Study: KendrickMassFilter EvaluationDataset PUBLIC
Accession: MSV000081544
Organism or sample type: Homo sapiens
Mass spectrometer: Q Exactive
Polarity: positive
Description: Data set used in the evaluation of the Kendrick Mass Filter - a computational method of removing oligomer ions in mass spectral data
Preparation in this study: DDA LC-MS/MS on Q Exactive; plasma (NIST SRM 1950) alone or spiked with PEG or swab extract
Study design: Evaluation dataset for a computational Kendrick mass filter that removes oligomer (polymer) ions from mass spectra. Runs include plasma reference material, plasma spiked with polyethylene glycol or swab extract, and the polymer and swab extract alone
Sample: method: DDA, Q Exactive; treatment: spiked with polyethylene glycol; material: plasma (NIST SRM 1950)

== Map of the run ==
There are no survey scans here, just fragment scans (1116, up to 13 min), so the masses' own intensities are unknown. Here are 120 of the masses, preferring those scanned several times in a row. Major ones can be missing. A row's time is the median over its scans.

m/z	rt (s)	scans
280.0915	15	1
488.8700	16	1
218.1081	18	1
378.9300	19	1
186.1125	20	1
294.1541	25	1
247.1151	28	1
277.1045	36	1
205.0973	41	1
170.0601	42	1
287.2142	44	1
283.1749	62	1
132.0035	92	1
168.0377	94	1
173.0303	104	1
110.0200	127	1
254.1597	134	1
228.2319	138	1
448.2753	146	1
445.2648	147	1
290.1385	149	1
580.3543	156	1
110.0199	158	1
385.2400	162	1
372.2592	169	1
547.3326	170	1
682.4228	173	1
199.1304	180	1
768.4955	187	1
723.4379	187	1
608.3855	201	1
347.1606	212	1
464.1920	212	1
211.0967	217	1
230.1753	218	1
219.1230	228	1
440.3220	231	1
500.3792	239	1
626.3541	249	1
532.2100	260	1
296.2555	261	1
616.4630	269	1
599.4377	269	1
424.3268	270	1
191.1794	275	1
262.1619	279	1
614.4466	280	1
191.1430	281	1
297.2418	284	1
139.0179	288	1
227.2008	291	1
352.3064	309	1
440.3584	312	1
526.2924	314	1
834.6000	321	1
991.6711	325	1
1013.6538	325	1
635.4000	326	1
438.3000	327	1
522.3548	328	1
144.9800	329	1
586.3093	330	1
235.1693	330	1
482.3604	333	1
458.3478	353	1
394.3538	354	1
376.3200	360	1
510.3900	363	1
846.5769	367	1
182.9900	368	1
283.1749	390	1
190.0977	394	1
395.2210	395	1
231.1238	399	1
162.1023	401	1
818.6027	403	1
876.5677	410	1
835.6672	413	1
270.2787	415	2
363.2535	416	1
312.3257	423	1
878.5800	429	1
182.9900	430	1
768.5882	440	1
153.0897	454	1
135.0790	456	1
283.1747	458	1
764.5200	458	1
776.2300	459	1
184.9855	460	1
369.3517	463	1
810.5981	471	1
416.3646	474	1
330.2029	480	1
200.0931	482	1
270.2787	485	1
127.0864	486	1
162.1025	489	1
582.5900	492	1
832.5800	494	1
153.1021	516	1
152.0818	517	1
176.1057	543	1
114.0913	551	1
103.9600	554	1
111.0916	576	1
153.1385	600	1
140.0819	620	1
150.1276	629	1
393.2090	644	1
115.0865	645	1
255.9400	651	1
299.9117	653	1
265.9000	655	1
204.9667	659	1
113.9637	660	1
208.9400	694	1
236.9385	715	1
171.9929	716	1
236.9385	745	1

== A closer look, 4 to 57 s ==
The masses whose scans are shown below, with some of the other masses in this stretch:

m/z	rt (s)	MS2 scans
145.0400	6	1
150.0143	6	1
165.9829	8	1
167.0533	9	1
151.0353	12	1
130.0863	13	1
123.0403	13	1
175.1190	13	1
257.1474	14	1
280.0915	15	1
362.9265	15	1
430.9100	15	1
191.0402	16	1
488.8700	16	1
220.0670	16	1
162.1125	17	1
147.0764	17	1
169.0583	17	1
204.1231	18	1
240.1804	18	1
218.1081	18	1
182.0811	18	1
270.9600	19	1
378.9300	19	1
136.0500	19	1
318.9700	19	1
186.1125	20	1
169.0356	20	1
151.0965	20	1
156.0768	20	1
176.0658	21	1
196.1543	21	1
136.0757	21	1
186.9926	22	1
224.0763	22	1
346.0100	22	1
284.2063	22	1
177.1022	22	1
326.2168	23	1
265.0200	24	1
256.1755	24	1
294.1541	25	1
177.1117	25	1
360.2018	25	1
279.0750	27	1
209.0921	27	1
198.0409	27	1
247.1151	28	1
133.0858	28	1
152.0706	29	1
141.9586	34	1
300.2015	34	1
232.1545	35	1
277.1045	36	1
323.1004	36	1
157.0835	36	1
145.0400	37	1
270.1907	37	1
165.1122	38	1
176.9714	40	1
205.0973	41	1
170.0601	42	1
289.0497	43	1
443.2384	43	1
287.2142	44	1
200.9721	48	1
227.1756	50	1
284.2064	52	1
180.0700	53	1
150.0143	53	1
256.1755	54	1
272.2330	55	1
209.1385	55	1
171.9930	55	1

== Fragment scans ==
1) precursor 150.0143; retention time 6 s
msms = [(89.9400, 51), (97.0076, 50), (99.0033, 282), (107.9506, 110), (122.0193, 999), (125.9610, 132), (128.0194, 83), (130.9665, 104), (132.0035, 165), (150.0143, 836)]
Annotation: Neutral losses: H2O to 132.0035, CO to 122.0193. Formula: undetermined. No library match.

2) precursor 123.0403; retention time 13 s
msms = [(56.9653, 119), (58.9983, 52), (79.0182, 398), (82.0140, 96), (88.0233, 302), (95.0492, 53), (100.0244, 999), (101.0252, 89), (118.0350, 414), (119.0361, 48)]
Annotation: Reads as magnesium adduct ion (MgC4H7N2O+). Confidence 0.92.

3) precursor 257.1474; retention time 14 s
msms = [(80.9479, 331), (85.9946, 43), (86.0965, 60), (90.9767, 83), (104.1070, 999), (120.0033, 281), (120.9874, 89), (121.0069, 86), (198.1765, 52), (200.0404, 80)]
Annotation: Fragments with one fitting formula: 104.1070 C5H14NO+, 86.0965 C5H12N+. Often a marker: 104.1070 (choline); isomers are possible. Formula: undetermined. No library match.

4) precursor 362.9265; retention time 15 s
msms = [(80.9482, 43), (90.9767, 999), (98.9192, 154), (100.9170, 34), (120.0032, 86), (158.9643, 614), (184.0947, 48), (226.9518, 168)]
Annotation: Reads as salt cluster ion. Confidence 0.80.

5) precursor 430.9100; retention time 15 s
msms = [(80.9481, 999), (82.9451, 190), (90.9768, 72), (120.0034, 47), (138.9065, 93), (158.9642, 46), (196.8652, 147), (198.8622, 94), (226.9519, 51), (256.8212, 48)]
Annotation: Reads as salt cluster ion. Confidence 0.80.

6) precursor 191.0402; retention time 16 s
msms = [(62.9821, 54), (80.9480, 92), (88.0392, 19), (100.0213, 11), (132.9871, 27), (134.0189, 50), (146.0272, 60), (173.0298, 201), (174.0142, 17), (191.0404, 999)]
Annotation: Neutral losses: H2O to 173.0298. Formula: undetermined. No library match.

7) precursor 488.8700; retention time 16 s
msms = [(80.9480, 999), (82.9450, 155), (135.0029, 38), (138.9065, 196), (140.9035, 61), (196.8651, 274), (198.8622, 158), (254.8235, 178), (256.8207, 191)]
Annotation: Reads as inorganic or metal-containing ion. Confidence 0.80.

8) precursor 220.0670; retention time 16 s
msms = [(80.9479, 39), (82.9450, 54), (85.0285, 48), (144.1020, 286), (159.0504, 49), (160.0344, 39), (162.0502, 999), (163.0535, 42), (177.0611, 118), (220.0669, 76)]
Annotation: Neutral losses: HNCO to 177.0611. Formula: undetermined. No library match.

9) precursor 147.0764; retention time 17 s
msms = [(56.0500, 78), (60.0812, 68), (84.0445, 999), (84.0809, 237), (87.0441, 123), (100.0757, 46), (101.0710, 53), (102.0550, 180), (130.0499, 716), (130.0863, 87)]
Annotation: [M+H]+ of C5H10N2O3, probably Glutamine, NC(=O)CCC(N)C(=O)O. Confidence 0.88. Class: Carboxylic acids and derivatives.
Ranked candidates for C5H10N2O3 [M+H]+:
  Glutamine, NC(=O)CCC(N)C(=O)O, p=88%
  none of these, p=12%
Peak assignments:
  130.0499 C5H8NO3+ (loss of NH3)
  102.0550 C4H8NO2+ (loss of CH3NO)
  101.0710 C4H9N2O+ (loss of CH2O2)
  87.0441 C4H7O2+ (loss of CH4N2O)
  84.0445 C4H6NO+ (loss of CH5NO2)
  60.0812 C3H10N+ (loss of C2HNO3)
  56.0500 C3H6N+ (loss of C2H5NO3)

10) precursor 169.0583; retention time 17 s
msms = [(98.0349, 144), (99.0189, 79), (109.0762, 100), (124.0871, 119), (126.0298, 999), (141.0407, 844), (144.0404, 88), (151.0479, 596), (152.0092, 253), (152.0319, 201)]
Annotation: Appears at about the same time as scan 9, and together they fit one molecule, C5H10N2O3, as [M+H]+ there and [M+Na]+ here. So this ion is probably C5H10N2NaO3+.
Peak assignments:
  152.0319 C5H7NNaO3+ (loss of NH3)
  151.0479 C5H8N2NaO2+ (loss of H2O)
  99.0189 C3H3N2O2+

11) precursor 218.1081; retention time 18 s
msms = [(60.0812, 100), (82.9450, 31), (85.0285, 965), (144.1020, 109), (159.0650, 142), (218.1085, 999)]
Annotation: Fragments with one fitting formula: 144.1020 C7H14NO2+. Formula: undetermined. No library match.

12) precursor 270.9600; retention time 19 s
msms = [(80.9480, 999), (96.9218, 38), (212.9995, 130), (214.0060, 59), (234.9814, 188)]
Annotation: Reads as inorganic or metal-containing ion. Confidence 0.80.

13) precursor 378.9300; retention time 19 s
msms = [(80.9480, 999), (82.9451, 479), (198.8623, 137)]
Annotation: Reads as inorganic or metal-containing ion. Confidence 0.80.

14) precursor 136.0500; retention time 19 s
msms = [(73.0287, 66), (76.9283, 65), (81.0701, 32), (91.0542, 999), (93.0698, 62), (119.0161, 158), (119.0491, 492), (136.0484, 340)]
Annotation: Fragments with one fitting formula: 91.0542 C7H7+, 73.0287 C3H5O2+. Often a marker: 91.0542 (benzyl or tropylium); isomers are possible. Formula: undetermined. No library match.

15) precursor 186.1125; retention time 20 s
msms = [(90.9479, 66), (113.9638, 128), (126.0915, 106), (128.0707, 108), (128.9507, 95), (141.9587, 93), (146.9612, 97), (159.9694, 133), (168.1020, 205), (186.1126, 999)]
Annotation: Ion C9H16NO3+, likely [M+H]+ of C9H15NO3; structure open.

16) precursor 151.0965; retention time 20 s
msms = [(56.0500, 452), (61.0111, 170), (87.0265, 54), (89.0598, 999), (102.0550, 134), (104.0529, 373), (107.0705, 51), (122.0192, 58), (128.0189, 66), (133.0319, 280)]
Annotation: [M+H]+ of C6H14O4; best candidate, uncertain: Triethylene glycol, OCCOCCOCCO. Some main peaks are unassigned, so the spectrum may be mixed.

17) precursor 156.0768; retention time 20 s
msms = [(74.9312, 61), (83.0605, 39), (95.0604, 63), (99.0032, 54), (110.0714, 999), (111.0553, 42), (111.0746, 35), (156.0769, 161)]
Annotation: [M+H]+ of C6H9N3O2, probably histidine, NC(Cc1c[nH]cn1)C(=O)O. Confidence 0.77. Class: Carboxylic acids and derivatives.
Ranked candidates for C6H9N3O2 [M+H]+:
  histidine, NC(Cc1c[nH]cn1)C(=O)O, p=77%
  none of these, p=23%
Peak assignments:
  156.0769 C6H10N3O2+ (precursor)
  111.0553 C5H7N2O+ (loss of CH3NO)
  110.0714 C5H8N3+ histidine immonium
  95.0604 C5H7N2+ (loss of CH3NO2)

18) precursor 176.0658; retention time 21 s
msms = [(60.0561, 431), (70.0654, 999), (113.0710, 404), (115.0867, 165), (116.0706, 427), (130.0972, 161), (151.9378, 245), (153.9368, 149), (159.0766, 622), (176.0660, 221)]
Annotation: Fragments with one fitting formula: 113.0710 C5H9N2O+. Formula: undetermined. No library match.

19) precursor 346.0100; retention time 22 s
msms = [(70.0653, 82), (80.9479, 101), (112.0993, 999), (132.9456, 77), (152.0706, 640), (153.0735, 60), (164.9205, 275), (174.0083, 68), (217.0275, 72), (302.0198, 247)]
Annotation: Neutral losses: CO2 to 302.0198. Fragments with one fitting formula: 70.0653 C4H8N+. Formula: undetermined. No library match.

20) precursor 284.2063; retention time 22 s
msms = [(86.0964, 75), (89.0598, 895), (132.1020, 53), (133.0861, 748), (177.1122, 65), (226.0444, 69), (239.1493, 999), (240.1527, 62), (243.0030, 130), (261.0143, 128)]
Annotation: Ion C12H30NO6+, likely [M+NH4]+ of C12H26O6; structure open. Confidence 0.89. Class: Organooxygen compounds.
Ranked candidates for C12H26O6 [M+NH4]+:
  3,6,9,12,15-Pentaoxaheptadecan-1-ol, CCOCCOCCOCCOCCOCCO, p=32%
  none of these, p=68%
Peak assignments:
  239.1493 C10H23O6+ (loss of C2H7N)
  133.0861 C6H13O3+
  89.0598 C4H9O2+

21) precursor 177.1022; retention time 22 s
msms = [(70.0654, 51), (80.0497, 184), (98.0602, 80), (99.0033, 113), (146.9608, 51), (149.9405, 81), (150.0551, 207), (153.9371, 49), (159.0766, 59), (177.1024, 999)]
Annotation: Best ion formula, uncertain: C10H13N2O+.

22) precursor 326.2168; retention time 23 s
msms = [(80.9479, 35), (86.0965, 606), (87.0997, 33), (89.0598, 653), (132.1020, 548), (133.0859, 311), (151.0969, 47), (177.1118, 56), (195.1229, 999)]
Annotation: Formula candidates: C14H32NO7+, score 0.84. If C14H32NO7+: fragments: 195.1229 C8H19O5+, 177.1118 C8H17O4+, 151.0969 C6H15O4+, 133.0859 C6H13O3+, 89.0598 C4H9O2+. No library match.

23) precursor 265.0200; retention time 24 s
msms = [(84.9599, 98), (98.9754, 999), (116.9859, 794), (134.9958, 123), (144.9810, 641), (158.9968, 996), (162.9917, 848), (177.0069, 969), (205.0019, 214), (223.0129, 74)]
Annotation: Reads as calcium adduct ion (CaC5H14O8Na+). Confidence 0.74.

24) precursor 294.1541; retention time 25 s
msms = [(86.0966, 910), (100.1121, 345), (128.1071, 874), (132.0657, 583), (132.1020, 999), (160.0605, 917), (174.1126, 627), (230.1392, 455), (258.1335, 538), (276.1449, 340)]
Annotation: [M+H]+ of C12H23NO7; a weak lead is CC(C)CC(NC(C=O)C(O)C(O)C(O)CO)C(=O)O or something close to it. Confidence 0.58. Class: Carboxylic acids and derivatives.
Peak assignments:
  276.1449 C12H22NO6+ (loss of H2O)
  258.1335 C12H20NO5+ (loss of 2 H2O)
  230.1392 C11H20NO4+ (loss of CH2O2 + H2O)
  174.1126 C8H16NO3+ (loss of C4H8O4)
  160.0605 C6H10NO4+ (loss of C6H14O3)
  132.1020 C6H14NO2+ (loss of C6H10O5)
  132.0657 C5H10NO3+ (loss of C7H14O4)
  128.1071 C7H14NO+ (loss of C5H10O6)
  100.1121 C6H14N+ (loss of C6H10O7)
  86.0966 C5H12N+

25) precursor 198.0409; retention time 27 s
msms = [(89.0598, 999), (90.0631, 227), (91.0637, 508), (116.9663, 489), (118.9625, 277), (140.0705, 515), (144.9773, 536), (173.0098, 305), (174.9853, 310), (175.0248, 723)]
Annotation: Formula: undetermined. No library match.

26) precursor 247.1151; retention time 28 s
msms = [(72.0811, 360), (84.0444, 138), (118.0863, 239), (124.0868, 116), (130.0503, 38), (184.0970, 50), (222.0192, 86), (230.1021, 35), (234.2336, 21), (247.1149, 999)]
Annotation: Fragments with one fitting formula: 124.0868 C6H10N3+, 118.0863 C5H12NO2+, 84.0444 C4H6NO+, 72.0811 C4H10N+. Often a marker: 84.0444 (glutamate or glutamine fragment); isomers are possible. Formula: undetermined. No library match.

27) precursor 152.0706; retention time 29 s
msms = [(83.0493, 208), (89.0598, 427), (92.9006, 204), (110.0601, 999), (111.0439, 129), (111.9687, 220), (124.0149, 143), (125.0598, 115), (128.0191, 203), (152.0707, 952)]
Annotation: Ion C8H10NO2+, likely [M+H]+ of C8H9NO2; structure open.

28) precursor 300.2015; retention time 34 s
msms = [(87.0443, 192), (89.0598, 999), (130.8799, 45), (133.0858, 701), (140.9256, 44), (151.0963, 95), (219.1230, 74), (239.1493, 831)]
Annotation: [M+NH4]+ of C12H26O7; best candidate, uncertain: Hexaethylene glycol, OCCOCCOCCOCCOCCOCCO. Confidence 0.53. Class: Organooxygen compounds.
Ranked candidates for C12H26O7 [M+NH4]+:
  Hexaethylene glycol, OCCOCCOCCOCCOCCOCCO, p=53%
  CC(O)OCCOCCOCCOCCOCCO, p=12%
  none of these, p=35%
Peak assignments:
  239.1493 C10H23O6+ (loss of C2H7NO)
  219.1230 C10H19O5+
  151.0963 C6H15O4+ (loss of C6H15NO3)
  133.0858 C6H13O3+
  89.0598 C4H9O2+
  87.0443 C4H7O2+

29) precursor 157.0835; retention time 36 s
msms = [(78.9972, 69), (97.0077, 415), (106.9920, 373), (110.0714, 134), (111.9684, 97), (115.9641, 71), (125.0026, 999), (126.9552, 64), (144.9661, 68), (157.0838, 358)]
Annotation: Best ion formula, uncertain: C6H14NaO3+. Some main peaks are unassigned, so the spectrum may be mixed.

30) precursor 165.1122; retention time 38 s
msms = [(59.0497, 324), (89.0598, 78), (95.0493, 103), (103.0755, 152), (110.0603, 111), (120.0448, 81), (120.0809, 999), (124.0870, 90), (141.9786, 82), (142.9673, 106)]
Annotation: Fragments with one fitting formula: 124.0870 C6H10N3+, 120.0809 C8H10N+, 103.0755 C5H11O2+, 89.0598 C4H9O2+, 59.0497 C3H7O+. Often a marker: 120.0809 (phenylalanine immonium); isomers are possible. Formula: undetermined. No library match.

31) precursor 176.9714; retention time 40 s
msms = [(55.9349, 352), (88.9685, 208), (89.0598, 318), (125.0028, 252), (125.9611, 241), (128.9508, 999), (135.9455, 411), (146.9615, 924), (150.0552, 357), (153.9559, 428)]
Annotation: Reads as inorganic or metal-containing ion. Confidence 0.80.

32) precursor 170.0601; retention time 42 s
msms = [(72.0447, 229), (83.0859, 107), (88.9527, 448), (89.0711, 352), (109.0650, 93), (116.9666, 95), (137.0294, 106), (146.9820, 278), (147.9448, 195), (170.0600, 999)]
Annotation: Best ion formula, uncertain: C11H8NO+. May be an in-source fragment. Some main peaks are unassigned, so the spectrum may be mixed.

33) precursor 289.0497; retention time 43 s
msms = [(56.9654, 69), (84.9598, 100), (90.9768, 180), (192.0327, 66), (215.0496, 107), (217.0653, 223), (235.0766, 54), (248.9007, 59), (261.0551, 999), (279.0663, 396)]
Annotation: Neutral losses: CO to 261.0551, C2H2O3 to 215.0496. Formula: undetermined. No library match.

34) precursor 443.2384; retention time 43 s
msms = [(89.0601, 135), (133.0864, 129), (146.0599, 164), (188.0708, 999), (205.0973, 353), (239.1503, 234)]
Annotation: Fragments with one fitting formula: 133.0864 C6H13O3+, 89.0601 C4H9O2+. Formula: undetermined. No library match.

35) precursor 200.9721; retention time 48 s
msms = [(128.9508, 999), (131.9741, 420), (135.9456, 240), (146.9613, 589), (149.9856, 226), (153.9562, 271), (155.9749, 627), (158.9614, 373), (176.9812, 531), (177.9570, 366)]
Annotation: Neutral losses: C2H2O to 158.9614. Formula: undetermined. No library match.

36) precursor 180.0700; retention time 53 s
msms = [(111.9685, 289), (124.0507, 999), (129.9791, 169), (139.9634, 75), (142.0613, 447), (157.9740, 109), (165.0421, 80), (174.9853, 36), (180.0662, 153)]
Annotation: Formula: undetermined. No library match.

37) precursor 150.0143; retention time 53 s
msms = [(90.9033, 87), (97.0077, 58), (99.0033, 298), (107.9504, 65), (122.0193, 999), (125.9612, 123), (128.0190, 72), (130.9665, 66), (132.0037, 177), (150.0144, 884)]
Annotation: Neutral losses: H2O to 132.0037, CO to 122.0193. Formula: undetermined. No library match.

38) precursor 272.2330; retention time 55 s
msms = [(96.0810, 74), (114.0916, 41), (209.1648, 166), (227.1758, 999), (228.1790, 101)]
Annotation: Neutral losses: C2H7N to 227.1758. Formula candidates: C14H30N3O2+, score 0.59. The first would be C14H29N3O2 as [M+H]+. If C14H30N3O2+: assigned product ions: 227.1758 C12H23N2O2+, 209.1648 C12H21N2O+, 114.0916 C6H12NO+, 96.0810 C6H10N+. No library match.

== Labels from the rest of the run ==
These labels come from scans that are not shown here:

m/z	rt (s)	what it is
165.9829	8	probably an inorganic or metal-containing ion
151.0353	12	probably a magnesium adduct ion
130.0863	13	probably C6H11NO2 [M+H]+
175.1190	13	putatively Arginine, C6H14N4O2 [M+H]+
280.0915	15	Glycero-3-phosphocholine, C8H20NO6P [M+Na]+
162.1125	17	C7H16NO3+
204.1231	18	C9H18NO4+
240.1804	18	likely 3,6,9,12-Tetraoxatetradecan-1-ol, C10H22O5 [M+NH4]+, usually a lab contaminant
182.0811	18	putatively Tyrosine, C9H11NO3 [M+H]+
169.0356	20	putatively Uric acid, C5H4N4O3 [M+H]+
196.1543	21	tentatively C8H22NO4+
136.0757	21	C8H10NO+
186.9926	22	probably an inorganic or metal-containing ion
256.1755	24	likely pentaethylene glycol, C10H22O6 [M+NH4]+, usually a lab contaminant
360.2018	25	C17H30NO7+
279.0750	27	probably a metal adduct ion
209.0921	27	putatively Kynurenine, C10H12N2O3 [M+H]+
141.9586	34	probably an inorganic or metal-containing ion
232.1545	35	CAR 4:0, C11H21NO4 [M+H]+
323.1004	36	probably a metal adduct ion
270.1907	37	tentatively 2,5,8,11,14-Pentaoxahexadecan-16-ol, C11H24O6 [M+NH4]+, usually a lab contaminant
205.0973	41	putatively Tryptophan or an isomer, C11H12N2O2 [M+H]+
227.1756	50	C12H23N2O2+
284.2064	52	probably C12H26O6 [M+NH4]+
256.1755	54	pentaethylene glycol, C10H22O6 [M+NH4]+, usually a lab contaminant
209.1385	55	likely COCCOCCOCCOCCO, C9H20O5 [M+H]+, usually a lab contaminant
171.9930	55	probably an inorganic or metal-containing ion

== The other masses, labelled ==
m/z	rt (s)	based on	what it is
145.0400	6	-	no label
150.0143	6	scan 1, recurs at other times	no label (perhaps background, or a peak's tail)
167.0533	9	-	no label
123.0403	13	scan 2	probably a magnesium adduct ion
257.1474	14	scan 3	no label
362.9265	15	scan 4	probably a salt cluster ion
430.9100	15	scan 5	probably a salt cluster ion
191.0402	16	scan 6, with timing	probably [M+2Na-H]+ of the molecule that gives 147.0764 (likely Glutamine)
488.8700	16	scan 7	probably an inorganic or metal-containing ion
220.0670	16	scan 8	no label
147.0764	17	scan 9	likely Glutamine, C5H10N2O3 [M+H]+
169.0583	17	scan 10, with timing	probably [M+Na]+ of the molecule that gives 147.0764 (likely Glutamine)
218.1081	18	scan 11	no label
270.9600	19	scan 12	probably an inorganic or metal-containing ion
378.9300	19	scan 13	probably an inorganic or metal-containing ion
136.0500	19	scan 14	no label
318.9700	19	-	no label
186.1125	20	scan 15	probably C9H15NO3 [M+H]+
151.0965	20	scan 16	tentatively Triethylene glycol, C6H14O4 [M+H]+ (the spectrum may be mixed), usually a lab contaminant
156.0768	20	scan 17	likely histidine, C6H9N3O2 [M+H]+
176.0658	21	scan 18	no label
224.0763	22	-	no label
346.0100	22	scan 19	no label
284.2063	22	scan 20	probably C12H26O6 [M+NH4]+
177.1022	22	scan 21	tentatively C10H13N2O+
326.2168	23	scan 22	no label
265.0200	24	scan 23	probably a calcium adduct ion
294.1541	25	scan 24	tentatively CC(C)CC(NC(C=O)C(O)C(O)C(O)CO)C(=O)O or an isomer, C12H23NO7 [M+H]+
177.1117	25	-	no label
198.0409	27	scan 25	no label
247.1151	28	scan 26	no label
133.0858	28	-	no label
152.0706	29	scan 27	probably C8H9NO2 [M+H]+
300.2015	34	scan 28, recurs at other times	tentatively Hexaethylene glycol, C12H26O7 [M+NH4]+, usually a lab contaminant (perhaps background, or a peak's tail)
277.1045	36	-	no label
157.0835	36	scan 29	tentatively C6H14NaO3+ (the spectrum may be mixed)
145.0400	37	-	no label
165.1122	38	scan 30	no label
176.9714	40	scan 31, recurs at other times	probably an inorganic or metal-containing ion (perhaps background, or a peak's tail)
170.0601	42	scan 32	tentatively C11H8NO+ (the spectrum may be mixed)
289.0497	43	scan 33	no label
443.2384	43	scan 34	no label
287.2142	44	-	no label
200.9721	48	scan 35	no label
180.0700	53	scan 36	no label
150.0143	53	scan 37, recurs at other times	no label (perhaps background, or a peak's tail)
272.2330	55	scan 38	no label

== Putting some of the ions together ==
- At 17 s, 3 masses probably come from one molecule, likely Glutamine (C5H10N2O3): 147.0764 [M+H]+, 169.0583 [M+Na]+ and 191.0402 [M+2Na-H]+.